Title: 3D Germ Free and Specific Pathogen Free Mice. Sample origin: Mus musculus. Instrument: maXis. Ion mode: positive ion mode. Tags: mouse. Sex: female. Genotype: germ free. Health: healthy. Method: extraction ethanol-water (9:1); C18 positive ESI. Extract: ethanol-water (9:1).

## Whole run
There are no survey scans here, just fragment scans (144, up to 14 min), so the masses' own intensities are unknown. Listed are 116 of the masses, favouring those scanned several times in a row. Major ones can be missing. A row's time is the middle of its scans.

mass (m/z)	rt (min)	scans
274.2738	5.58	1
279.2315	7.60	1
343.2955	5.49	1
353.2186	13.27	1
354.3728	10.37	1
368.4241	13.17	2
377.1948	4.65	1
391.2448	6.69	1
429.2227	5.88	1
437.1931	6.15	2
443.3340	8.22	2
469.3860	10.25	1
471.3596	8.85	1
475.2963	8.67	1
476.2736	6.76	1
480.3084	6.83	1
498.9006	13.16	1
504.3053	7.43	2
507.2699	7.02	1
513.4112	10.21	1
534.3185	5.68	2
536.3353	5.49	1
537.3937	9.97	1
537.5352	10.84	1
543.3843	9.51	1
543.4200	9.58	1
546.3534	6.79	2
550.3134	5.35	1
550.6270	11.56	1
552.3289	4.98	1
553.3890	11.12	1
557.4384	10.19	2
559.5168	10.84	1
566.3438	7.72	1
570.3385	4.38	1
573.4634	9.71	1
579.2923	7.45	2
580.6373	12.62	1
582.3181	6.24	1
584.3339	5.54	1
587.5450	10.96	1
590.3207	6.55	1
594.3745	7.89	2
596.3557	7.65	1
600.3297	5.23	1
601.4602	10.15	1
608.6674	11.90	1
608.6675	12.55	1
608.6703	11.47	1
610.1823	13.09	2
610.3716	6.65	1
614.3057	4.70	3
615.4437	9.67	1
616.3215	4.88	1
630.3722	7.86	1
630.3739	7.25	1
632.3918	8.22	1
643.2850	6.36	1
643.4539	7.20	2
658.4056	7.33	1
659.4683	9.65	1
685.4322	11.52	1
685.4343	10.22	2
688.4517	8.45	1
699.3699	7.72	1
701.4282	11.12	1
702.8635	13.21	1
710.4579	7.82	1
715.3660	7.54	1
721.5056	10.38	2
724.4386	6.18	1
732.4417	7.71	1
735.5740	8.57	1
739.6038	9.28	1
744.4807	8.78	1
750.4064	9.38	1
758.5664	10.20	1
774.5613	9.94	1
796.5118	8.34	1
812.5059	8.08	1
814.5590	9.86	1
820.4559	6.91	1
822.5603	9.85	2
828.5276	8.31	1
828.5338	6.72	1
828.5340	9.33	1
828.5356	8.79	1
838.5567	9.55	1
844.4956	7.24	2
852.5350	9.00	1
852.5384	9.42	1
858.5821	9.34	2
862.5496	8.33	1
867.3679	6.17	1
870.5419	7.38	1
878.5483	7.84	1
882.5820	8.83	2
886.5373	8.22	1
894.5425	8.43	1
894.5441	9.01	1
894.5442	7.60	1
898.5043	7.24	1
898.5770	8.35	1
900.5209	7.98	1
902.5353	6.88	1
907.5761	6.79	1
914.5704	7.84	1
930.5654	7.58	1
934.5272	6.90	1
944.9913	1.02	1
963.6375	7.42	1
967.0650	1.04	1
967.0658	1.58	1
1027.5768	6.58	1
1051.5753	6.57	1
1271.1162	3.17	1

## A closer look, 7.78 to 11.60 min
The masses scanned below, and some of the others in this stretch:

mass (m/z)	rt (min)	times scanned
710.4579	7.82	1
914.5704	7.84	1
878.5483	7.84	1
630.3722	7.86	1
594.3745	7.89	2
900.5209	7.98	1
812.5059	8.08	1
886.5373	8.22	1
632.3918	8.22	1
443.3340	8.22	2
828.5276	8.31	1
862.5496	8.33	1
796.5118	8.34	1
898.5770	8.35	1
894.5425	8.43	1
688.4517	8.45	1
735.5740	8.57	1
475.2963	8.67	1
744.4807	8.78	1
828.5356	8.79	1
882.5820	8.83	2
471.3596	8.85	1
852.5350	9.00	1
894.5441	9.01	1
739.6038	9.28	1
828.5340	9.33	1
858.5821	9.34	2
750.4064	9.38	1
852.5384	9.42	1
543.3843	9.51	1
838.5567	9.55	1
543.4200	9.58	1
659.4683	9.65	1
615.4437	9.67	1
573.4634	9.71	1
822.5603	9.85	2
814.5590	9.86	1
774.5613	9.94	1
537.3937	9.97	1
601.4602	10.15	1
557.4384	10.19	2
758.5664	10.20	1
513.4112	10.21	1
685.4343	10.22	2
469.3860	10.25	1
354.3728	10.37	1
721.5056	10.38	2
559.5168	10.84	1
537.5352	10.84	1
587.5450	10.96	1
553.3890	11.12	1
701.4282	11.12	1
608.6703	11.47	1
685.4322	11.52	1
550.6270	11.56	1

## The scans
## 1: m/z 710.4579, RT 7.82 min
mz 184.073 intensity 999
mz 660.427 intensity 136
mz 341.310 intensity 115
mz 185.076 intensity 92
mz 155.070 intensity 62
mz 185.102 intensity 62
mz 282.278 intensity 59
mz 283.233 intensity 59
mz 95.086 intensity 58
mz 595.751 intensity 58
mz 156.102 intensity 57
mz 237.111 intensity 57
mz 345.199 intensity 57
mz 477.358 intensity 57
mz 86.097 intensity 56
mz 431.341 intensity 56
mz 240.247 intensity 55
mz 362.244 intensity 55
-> Low-mass fragments fit 95.086 C7H11+, 86.097 C5H12N+.

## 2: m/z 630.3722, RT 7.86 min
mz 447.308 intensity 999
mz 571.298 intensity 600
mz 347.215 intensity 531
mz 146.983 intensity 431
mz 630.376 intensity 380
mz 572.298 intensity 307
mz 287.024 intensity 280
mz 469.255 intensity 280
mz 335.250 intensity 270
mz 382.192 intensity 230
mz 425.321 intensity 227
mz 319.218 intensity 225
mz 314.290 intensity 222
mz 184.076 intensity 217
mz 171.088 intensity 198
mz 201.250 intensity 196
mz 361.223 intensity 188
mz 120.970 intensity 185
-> A weak lead: PC 22:1;O, C30H58NO9P, [M+Na]+. Another ion of the same compound would help confirm this.
Annotated peaks: 571.298 = C27H49NaO9P+ | 572.298 = C26H48NNaO9P+ | 630.376 = C30H58NNaO9P+ (precursor)

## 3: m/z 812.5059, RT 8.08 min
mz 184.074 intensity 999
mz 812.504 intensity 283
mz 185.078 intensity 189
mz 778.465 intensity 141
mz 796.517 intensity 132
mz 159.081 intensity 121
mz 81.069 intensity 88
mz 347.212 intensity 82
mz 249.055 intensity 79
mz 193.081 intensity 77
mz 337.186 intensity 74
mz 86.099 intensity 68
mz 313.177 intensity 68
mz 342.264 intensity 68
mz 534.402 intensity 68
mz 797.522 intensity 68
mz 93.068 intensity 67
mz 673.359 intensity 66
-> Tentative composition C43H75NO11P+.
Annotated peaks: 81.069 = C6H9+ | 159.081 = C11H11O+ | 249.055 = C16H9O3+ | 313.177 = C13H30O6P+ | 337.186 = C15H29O8+ | 342.264 = C19H36NO4+ | 534.402 = C28H56NO8+ | 778.465 = C42H69NO10P+ | 812.504 = C43H75NO11P+ (precursor)

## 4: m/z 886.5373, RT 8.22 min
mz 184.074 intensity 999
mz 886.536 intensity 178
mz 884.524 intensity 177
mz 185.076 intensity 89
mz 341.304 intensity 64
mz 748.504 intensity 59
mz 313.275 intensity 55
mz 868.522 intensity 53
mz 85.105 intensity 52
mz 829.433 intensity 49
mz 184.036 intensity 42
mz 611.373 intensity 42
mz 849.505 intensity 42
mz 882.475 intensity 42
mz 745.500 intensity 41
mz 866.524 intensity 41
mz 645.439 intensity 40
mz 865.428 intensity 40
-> Tentative composition C46H81NO13P+. A better scan would help confirm this.
Annotated peaks: 313.275 = C19H37O3+ | 341.304 = C21H41O3+ | 611.373 = C33H56O8P+ | 745.500 = C40H74O10P+ | 886.536 = C46H81NO13P+ (precursor)

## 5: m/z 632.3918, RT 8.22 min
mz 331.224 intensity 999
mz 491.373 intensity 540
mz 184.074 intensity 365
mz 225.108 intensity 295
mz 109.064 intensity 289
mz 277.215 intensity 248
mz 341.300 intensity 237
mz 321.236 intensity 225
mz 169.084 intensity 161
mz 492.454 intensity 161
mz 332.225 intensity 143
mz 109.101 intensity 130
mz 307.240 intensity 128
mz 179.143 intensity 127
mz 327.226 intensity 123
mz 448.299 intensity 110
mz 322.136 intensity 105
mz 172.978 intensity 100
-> Precursor loses C2H8NO4P to 491.373. Low-mass fragments fit 109.101 C8H13+.

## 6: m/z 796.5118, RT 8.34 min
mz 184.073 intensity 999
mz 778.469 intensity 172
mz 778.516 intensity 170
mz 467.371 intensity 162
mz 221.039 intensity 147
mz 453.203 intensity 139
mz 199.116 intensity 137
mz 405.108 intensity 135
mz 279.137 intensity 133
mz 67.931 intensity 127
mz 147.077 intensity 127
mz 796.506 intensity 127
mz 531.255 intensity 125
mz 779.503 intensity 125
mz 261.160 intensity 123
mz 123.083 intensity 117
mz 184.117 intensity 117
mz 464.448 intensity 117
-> Tentative composition C43H75NO10P+. Class: Glycerophospholipids.
Annotated peaks: 261.160 = C13H26O3P+ | 405.108 = C20H22O7P+ | 453.203 = C23H34O7P+ | 464.448 = C30H58NO2+ | 467.371 = C28H51O5+ | 796.506 = C43H75NO10P+ (precursor)

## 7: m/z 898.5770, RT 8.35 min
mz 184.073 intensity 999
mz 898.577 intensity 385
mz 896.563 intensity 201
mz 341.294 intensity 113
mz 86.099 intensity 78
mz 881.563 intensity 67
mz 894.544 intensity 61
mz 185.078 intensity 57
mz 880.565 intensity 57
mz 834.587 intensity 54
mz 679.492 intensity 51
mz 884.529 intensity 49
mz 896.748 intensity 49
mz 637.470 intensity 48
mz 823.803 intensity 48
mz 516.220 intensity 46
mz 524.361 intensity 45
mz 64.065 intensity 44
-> Tentative composition C48H85NO12P+. Class: Glycerophospholipids.
Ranked candidates for C48H84NO12P [M+H]+: CCCCCc1oc(CCCCCCCCC(=O)OCC(COP(=O)([O-])OCC[N+](C)(C)C)OC(=O)CCCC=CCC2C(O)CC(O)C2C=CC(O)CCCCC)c(C)c1C: 5% | none of these: 95%
Annotated peaks: 516.220 = C20H39NO12P+ | 524.361 = C29H50NO7+ | 637.470 = C37H65O8+ | 679.492 = C36H72O9P+ | 880.565 = C48H83NO11P+ | 898.577 = C48H85NO12P+ (precursor)

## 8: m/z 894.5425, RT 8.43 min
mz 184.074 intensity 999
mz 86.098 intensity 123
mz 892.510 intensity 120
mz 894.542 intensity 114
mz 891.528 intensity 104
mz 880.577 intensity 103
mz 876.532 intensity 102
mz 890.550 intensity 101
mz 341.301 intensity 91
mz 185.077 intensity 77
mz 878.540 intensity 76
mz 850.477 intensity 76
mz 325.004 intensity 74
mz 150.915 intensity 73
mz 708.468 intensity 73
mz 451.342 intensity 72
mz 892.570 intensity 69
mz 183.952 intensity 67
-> Tentative composition C46H82NNaO12P+. Another ion of the same compound would help confirm this.
Annotated peaks: 876.532 = C46H80NNaO11P+ | 894.542 = C46H82NNaO12P+ (precursor)

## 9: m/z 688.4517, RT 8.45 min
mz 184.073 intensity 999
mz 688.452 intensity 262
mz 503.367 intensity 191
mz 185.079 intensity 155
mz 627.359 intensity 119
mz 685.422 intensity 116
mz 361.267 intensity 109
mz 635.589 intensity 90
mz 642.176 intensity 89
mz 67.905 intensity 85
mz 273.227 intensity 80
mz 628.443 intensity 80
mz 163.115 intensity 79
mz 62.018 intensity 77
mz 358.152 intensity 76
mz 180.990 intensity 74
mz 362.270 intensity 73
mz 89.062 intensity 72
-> A weak lead: PS O-30:3, C36H66NO9P, [M+H]+.
Annotated peaks: 180.990 = C4H6O6P+ | 362.270 = C22H36NO3+ | 688.452 = C36H67NO9P+ (precursor)

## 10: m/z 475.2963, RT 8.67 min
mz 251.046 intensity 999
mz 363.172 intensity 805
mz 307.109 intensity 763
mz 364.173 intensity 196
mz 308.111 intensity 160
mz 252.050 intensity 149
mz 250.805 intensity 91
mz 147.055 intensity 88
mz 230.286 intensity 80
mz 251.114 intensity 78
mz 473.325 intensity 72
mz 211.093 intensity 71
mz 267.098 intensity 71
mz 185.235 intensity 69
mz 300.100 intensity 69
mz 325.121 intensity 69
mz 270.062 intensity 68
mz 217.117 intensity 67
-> C28H44O4P+; most likely C28H43O4P as [M+H]+. No structure assigned. A better scan would help confirm this.
Ranked candidates for C28H43O4P [M+H]+: CC(C)(C)CC(C)(C)c1ccc(OP(=O)(O)Oc2ccc(C(C)(C)CC(C)(C)C)cc2)cc1: 31% | bis(2,4-ditert-butylphenyl) hydrogen phosphate, CC(C)(C)c1ccc(OP(=O)(O)Oc2ccc(C(C)(C)C)cc2C(C)(C)C)c(C(C)(C)C)c1: 9% | bis(4-octylphenyl) hydrogen phosphate, CCCCCCCCc1ccc(OP(=O)(O)Oc2ccc(CCCCCCCC)cc2)cc1: 4% | CC(C)(C)CC(C)(C)c1ccccc1OP(=O)(O)Oc1ccccc1C(C)(C)CC(C)(C)C: 3% | none of these: 53%
Annotated peaks: 251.046 = C12H12O4P+ | 307.109 = C16H20O4P+ | 363.172 = C20H28O4P+

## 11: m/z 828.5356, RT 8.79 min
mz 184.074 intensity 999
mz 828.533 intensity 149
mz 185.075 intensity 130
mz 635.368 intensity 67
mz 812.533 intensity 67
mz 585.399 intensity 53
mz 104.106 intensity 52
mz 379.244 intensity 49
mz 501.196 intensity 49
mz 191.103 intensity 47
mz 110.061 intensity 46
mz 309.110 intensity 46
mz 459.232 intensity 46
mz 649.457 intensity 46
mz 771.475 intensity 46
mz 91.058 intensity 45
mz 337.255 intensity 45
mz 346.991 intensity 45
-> C44H79NO11P+; most likely C44H78NO11P as [M+H]+. No structure assigned.
Ranked candidates for C44H78NO11P [M+H]+: CCCCCC=CCC1C(=CC2OC2CCCC(=O)OC(COC(=O)CCCCCCCCCCCCCCC)COP(=O)([O-])OCC[N+](C)(C)C)C(=O)CC1O: 38% | CCC=CCC(O)C=CC1C2CC(OO2)C1CC=CCCCC(=O)OC(COC(=O)CCCCCCCCCCCCCCC)COP(=O)([O-])OCC[N+](C)(C)C: 3% | none of these: 59%
Annotated peaks: 104.106 = C5H14NO+ | 110.061 = C6H8NO+ | 309.110 = C12H22O7P+ | 379.244 = C29H31+ | 649.457 = C38H66O6P+ | 828.533 = C44H79NO11P+ (precursor)

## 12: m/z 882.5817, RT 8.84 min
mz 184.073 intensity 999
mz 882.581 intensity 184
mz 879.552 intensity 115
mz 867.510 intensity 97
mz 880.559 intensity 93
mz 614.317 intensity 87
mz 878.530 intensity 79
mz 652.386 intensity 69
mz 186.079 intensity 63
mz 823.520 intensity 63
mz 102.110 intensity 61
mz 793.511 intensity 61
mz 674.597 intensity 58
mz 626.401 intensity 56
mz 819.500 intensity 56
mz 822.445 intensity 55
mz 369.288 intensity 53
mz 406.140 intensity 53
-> Tentative composition C48H85NO11P+. A better scan would help confirm this.
Annotated peaks: 406.140 = C20H25NO6P+ | 626.401 = C30H61NO10P+ | 652.386 = C31H59NO11P+ | 882.581 = C48H85NO11P+ (precursor)

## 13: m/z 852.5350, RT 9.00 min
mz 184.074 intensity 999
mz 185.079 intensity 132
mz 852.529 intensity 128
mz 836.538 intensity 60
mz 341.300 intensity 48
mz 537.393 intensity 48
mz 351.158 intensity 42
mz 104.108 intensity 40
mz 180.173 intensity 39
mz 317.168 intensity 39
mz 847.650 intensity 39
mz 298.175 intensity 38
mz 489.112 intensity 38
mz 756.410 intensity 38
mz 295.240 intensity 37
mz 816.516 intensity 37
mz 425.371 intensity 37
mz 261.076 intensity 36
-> A weak lead: PC 38:7;O3, C46H78NO11P, [M+H]+. A better scan would help confirm this.

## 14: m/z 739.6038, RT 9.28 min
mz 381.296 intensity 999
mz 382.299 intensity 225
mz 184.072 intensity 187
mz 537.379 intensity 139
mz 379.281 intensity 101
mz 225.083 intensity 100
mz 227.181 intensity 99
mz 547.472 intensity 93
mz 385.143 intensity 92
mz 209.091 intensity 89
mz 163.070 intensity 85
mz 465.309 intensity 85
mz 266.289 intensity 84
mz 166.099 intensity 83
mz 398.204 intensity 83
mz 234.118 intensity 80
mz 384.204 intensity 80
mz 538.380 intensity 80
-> The ion is C42H84NaO8+. A better scan would help confirm this.
Annotated peaks: 379.281 = C21H40NaO4+ | 381.296 = C21H42NaO4+ | 547.472 = C33H64NaO4+

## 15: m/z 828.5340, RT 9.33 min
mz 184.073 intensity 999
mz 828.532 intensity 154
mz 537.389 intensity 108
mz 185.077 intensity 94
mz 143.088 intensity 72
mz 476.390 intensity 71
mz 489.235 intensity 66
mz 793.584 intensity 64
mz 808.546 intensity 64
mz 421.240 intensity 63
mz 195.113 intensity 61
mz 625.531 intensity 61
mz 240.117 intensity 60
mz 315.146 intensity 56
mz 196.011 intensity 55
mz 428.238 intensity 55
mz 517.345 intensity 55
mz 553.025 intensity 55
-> A weak lead: PC 36:5;O3, C44H78NO11P, [M+H]+. A better scan would help confirm this.
Annotated peaks: 195.113 = C8H20O3P+ | 517.345 = C31H50O4P+ | 537.389 = C28H58O7P+ | 625.531 = C38H74O4P+ | 828.532 = C44H79NO11P+ (precursor)

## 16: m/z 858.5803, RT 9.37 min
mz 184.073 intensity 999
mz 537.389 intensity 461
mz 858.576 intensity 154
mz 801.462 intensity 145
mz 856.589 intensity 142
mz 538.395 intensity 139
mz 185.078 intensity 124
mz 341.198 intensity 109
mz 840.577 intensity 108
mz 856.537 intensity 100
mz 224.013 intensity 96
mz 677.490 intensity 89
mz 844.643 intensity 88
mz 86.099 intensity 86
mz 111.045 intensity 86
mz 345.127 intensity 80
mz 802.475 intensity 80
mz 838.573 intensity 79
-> Tentative composition C46H85NO11P+. A better scan would help confirm this.
Annotated peaks: 111.045 = C6H7O2+ | 537.389 = C28H58O7P+ | 677.490 = C40H70O6P+ | 840.577 = C46H83NO10P+ | 858.576 = C46H85NO11P+ (precursor)

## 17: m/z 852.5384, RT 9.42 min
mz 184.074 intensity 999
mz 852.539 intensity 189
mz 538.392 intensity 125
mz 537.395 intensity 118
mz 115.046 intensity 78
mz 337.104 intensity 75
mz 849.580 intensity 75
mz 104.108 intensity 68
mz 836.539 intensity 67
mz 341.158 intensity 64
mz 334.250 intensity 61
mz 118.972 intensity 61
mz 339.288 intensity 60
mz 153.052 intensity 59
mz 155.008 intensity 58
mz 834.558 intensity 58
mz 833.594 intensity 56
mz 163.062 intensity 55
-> Tentative composition C46H79NO11P+. Class: Glycerophospholipids.
Annotated peaks: 334.250 = C17H37NO3P+ | 337.104 = C13H22O8P+ | 339.288 = C21H39O3+ | 341.158 = C17H25O7+ | 537.395 = C35H53O4+ | 852.539 = C46H79NO11P+ (precursor)

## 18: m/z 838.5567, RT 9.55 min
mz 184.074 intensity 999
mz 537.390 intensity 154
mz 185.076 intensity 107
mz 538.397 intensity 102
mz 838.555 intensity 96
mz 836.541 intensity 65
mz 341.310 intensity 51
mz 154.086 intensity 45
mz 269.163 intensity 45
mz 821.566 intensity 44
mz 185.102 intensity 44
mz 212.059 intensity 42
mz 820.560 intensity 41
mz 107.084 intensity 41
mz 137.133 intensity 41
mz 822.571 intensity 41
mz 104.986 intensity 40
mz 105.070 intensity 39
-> Likely the lipid PC 38:6;O2 (C46H80NO10P, [M+H]+).
Annotated peaks: 137.133 = C10H17+ | 154.086 = C8H12NO2+ | 537.390 = C28H58O7P+ | 838.555 = C46H81NO10P+ (precursor)

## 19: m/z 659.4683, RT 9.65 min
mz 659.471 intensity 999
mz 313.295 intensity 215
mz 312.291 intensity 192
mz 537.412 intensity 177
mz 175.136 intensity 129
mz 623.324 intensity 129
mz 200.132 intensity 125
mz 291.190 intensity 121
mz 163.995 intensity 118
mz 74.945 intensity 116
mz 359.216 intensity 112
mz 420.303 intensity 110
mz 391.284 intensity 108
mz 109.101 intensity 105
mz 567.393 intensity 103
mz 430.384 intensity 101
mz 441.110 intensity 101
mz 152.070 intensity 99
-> Tentative composition C34H68NaO10+. Another ion of the same compound would help confirm this.

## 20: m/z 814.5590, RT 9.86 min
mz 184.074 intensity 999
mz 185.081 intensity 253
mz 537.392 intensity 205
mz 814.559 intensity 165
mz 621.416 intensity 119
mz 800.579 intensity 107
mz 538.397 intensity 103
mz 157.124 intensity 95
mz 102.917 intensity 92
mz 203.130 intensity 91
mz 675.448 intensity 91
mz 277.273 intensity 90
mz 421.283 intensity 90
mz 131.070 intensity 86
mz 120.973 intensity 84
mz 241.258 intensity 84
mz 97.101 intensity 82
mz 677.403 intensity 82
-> The ion is C44H81NO10P+. Class: Glycerophospholipids.
Annotated peaks: 97.101 = C7H13+ | 131.070 = C6H11O3+ | 185.081 = C9H13O4+ | 537.392 = C28H58O7P+ | 814.559 = C44H81NO10P+ (precursor)

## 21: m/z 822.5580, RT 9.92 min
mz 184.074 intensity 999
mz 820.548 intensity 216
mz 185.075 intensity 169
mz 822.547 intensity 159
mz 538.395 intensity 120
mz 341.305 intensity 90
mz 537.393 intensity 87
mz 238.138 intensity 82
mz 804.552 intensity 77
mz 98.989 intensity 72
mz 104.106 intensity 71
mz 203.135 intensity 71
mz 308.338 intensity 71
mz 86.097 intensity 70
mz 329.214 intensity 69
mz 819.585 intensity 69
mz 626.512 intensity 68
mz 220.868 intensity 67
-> A weak lead: PC 38:6;O, C46H80NO9P, [M+H]+. A better scan would help confirm this.
Annotated peaks: 86.097 = C5H12N+ | 341.305 = C21H41O3+ | 804.552 = C46H79NO8P+

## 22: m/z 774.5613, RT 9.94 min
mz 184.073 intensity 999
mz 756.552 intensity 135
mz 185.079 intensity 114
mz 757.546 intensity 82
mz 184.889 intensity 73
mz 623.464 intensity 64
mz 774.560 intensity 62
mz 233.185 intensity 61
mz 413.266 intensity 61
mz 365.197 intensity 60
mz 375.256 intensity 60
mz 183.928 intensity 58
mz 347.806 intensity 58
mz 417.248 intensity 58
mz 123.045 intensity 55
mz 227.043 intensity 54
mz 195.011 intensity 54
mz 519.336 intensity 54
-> Likely the lipid PC 34:2;O (C42H80NO9P, [M+H]+).
Annotated peaks: 365.197 = C20H29O6+ | 756.552 = C42H79NO8P+ | 774.560 = C42H81NO9P+ (precursor)

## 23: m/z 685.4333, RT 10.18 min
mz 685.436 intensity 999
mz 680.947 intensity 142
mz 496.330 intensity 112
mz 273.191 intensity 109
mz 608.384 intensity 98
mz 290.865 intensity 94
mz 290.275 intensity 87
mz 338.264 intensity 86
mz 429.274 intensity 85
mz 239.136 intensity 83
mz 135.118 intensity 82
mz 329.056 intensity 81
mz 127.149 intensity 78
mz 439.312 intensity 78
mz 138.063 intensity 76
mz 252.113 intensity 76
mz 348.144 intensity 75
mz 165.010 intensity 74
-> Tentative composition C42H63NaO4P+. Another ion of the same compound would help confirm this.

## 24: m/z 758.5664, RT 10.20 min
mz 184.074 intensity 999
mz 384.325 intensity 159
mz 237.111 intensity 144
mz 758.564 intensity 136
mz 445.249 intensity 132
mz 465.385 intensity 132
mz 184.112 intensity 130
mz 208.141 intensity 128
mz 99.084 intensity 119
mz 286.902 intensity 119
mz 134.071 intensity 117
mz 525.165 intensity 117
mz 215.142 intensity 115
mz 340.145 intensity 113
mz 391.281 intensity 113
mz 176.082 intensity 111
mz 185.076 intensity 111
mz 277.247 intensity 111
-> PC 34:2, C42H80NO8P, [M+H]+; phosphatidylcholine by its class-specific fragments.
Annotated peaks: 176.082 = C11H12O2+• | 184.112 = C13H14N+ | 215.142 = C15H19O+ | 237.111 = C13H17O4+ | 384.325 = C26H42NO+ | 758.564 = C42H81NO8P+ (precursor)

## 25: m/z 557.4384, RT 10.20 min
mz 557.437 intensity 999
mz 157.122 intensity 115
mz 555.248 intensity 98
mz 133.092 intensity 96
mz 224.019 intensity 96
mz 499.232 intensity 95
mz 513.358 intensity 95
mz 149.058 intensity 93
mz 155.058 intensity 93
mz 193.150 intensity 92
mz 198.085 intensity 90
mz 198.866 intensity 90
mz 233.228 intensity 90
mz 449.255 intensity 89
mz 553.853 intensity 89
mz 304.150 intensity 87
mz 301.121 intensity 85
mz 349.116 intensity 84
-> Tentative composition C30H62NaO7+. Another ion of the same compound would help confirm this.

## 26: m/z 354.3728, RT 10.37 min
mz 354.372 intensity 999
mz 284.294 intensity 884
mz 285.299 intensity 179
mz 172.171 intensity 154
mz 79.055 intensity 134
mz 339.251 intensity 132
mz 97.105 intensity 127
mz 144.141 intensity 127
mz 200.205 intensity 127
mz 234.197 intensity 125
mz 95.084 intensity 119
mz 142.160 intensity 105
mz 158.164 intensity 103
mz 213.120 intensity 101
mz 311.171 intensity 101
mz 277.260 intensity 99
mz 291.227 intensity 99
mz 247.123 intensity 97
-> C23H48NO+; most likely C23H47NO as [M+H]+. No structure assigned.

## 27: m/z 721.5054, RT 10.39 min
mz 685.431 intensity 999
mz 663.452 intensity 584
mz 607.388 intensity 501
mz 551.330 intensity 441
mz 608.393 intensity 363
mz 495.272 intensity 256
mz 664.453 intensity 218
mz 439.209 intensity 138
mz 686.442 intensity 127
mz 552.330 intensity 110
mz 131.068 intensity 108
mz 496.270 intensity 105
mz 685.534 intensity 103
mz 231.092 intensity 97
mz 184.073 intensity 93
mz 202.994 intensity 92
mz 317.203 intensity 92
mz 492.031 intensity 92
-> Tentative composition C44H70N2O4P+. Another ion of the same compound would help confirm this.

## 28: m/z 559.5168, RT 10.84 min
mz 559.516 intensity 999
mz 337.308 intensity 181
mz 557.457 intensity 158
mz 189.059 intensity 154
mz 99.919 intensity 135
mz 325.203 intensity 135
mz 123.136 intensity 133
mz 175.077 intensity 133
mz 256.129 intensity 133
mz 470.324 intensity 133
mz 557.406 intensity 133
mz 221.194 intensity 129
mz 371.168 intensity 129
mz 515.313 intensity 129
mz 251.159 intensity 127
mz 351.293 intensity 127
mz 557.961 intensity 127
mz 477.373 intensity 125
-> Tentative composition C34H68N2NaO2+. Another ion of the same compound would help confirm this.

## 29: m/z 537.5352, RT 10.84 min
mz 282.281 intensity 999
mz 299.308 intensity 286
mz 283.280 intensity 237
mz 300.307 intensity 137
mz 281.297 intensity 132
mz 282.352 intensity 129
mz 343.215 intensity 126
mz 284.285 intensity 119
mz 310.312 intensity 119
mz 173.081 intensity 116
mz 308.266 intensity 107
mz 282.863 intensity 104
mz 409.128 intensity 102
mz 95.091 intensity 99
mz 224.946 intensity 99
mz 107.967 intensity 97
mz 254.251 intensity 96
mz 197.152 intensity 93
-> Tentative composition C34H69N2O2+.

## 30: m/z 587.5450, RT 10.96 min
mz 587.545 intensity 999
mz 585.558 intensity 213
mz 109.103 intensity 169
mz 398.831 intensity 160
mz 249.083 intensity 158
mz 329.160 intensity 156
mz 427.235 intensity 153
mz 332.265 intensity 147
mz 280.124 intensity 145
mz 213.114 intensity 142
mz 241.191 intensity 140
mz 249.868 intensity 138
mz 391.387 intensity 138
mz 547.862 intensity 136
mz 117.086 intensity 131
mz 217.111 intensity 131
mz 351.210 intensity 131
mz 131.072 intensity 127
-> Tentative composition C36H72N2NaO2+. Another ion of the same compound would help confirm this. Much of the strong signal is not assigned to this ion.

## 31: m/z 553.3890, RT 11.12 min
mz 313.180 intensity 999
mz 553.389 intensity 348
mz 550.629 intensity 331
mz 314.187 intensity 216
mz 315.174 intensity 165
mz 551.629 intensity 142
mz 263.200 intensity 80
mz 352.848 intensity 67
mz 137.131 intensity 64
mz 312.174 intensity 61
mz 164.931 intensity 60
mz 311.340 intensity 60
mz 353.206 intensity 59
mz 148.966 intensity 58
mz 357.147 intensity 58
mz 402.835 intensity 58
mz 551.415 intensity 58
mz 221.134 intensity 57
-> Tentatively vitamin e succinate, Cc1c(C)c2c(c(C)c1OC(=O)CCC(=O)O)CCC(C)(CCCC(C)CCCC(C)CCCC(C)C)O2 or a related isomer (C33H54O5, [M+Na]+). A better scan would help confirm this.
Annotated peaks: 313.180 = C20H25O3+ | 553.389 = C33H54NaO5+ (precursor)

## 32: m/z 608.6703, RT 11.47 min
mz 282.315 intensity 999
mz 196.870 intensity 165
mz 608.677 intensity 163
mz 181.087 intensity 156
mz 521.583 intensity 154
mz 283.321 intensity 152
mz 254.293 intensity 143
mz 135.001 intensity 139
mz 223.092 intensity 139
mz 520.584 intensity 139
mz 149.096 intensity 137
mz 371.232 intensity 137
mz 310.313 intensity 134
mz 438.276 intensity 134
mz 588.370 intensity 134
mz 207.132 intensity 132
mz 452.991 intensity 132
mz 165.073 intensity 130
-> Tentative composition C41H86NO+. Much of the strong signal is not assigned to this ion.

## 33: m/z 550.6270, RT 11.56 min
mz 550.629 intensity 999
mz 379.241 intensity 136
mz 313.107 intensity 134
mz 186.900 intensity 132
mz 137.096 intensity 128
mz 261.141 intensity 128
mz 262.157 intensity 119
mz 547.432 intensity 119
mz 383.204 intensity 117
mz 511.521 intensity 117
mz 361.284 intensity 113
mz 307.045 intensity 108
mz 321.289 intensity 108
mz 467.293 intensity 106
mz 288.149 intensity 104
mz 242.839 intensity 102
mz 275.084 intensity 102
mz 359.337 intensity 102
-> Tentative composition C38H80N+. A better scan would help confirm this. Much of the strong signal is not assigned to this ion.

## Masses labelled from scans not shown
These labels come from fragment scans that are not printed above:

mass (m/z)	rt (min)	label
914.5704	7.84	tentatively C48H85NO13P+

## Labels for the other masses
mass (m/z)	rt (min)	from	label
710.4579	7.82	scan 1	unknown
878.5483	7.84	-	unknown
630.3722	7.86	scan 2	tentatively PC 22:1;O, C30H58NO9P [M+Na]+
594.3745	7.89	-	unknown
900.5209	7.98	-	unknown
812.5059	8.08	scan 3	tentatively C43H75NO11P+
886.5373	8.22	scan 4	tentatively C46H81NO13P+
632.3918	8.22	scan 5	unknown
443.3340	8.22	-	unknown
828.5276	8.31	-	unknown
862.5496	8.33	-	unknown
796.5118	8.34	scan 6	tentatively C43H75NO10P+
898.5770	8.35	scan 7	tentatively C48H85NO12P+
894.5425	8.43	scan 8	tentatively C46H82NNaO12P+
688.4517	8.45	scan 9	tentatively PS O-30:3, C36H66NO9P [M+H]+
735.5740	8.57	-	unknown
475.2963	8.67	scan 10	probably C28H43O4P [M+H]+
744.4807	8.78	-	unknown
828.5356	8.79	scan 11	probably C44H78NO11P [M+H]+
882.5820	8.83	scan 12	tentatively C48H85NO11P+
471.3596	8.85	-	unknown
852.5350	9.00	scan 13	tentatively PC 38:7;O3, C46H78NO11P [M+H]+
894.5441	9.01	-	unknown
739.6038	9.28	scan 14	probably C42H84NaO8+
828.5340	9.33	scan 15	tentatively PC 36:5;O3, C44H78NO11P [M+H]+
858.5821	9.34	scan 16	tentatively C46H85NO11P+
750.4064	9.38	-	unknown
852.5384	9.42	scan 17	tentatively C46H79NO11P+
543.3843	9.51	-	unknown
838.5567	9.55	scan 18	likely PC 38:6;O2, C46H80NO10P [M+H]+
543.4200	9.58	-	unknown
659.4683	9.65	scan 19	tentatively C34H68NaO10+
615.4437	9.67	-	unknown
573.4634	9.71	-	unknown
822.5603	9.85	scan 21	tentatively PC 38:6;O, C46H80NO9P [M+H]+
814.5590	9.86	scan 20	C44H81NO10P+
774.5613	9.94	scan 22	likely PC 34:2;O, C42H80NO9P [M+H]+
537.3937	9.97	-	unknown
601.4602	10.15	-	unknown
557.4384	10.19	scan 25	tentatively C30H62NaO7+
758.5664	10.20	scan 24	PC 34:2, C42H80NO8P [M+H]+
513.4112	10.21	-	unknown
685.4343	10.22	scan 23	tentatively C42H63NaO4P+
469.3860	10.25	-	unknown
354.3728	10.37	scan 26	probably C23H47NO [M+H]+
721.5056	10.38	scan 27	tentatively C44H70N2O4P+
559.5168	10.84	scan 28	tentatively C34H68N2NaO2+
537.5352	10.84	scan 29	tentatively C34H69N2O2+
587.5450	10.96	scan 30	tentatively C36H72N2NaO2+ (the spectrum may be mixed)
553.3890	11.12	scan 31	tentatively vitamin e succinate or an isomer, C33H54O5 [M+Na]+
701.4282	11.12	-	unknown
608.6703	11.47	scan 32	tentatively C41H86NO+ (the spectrum may be mixed)
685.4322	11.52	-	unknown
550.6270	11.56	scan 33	tentatively C38H80N+ (the spectrum may be mixed)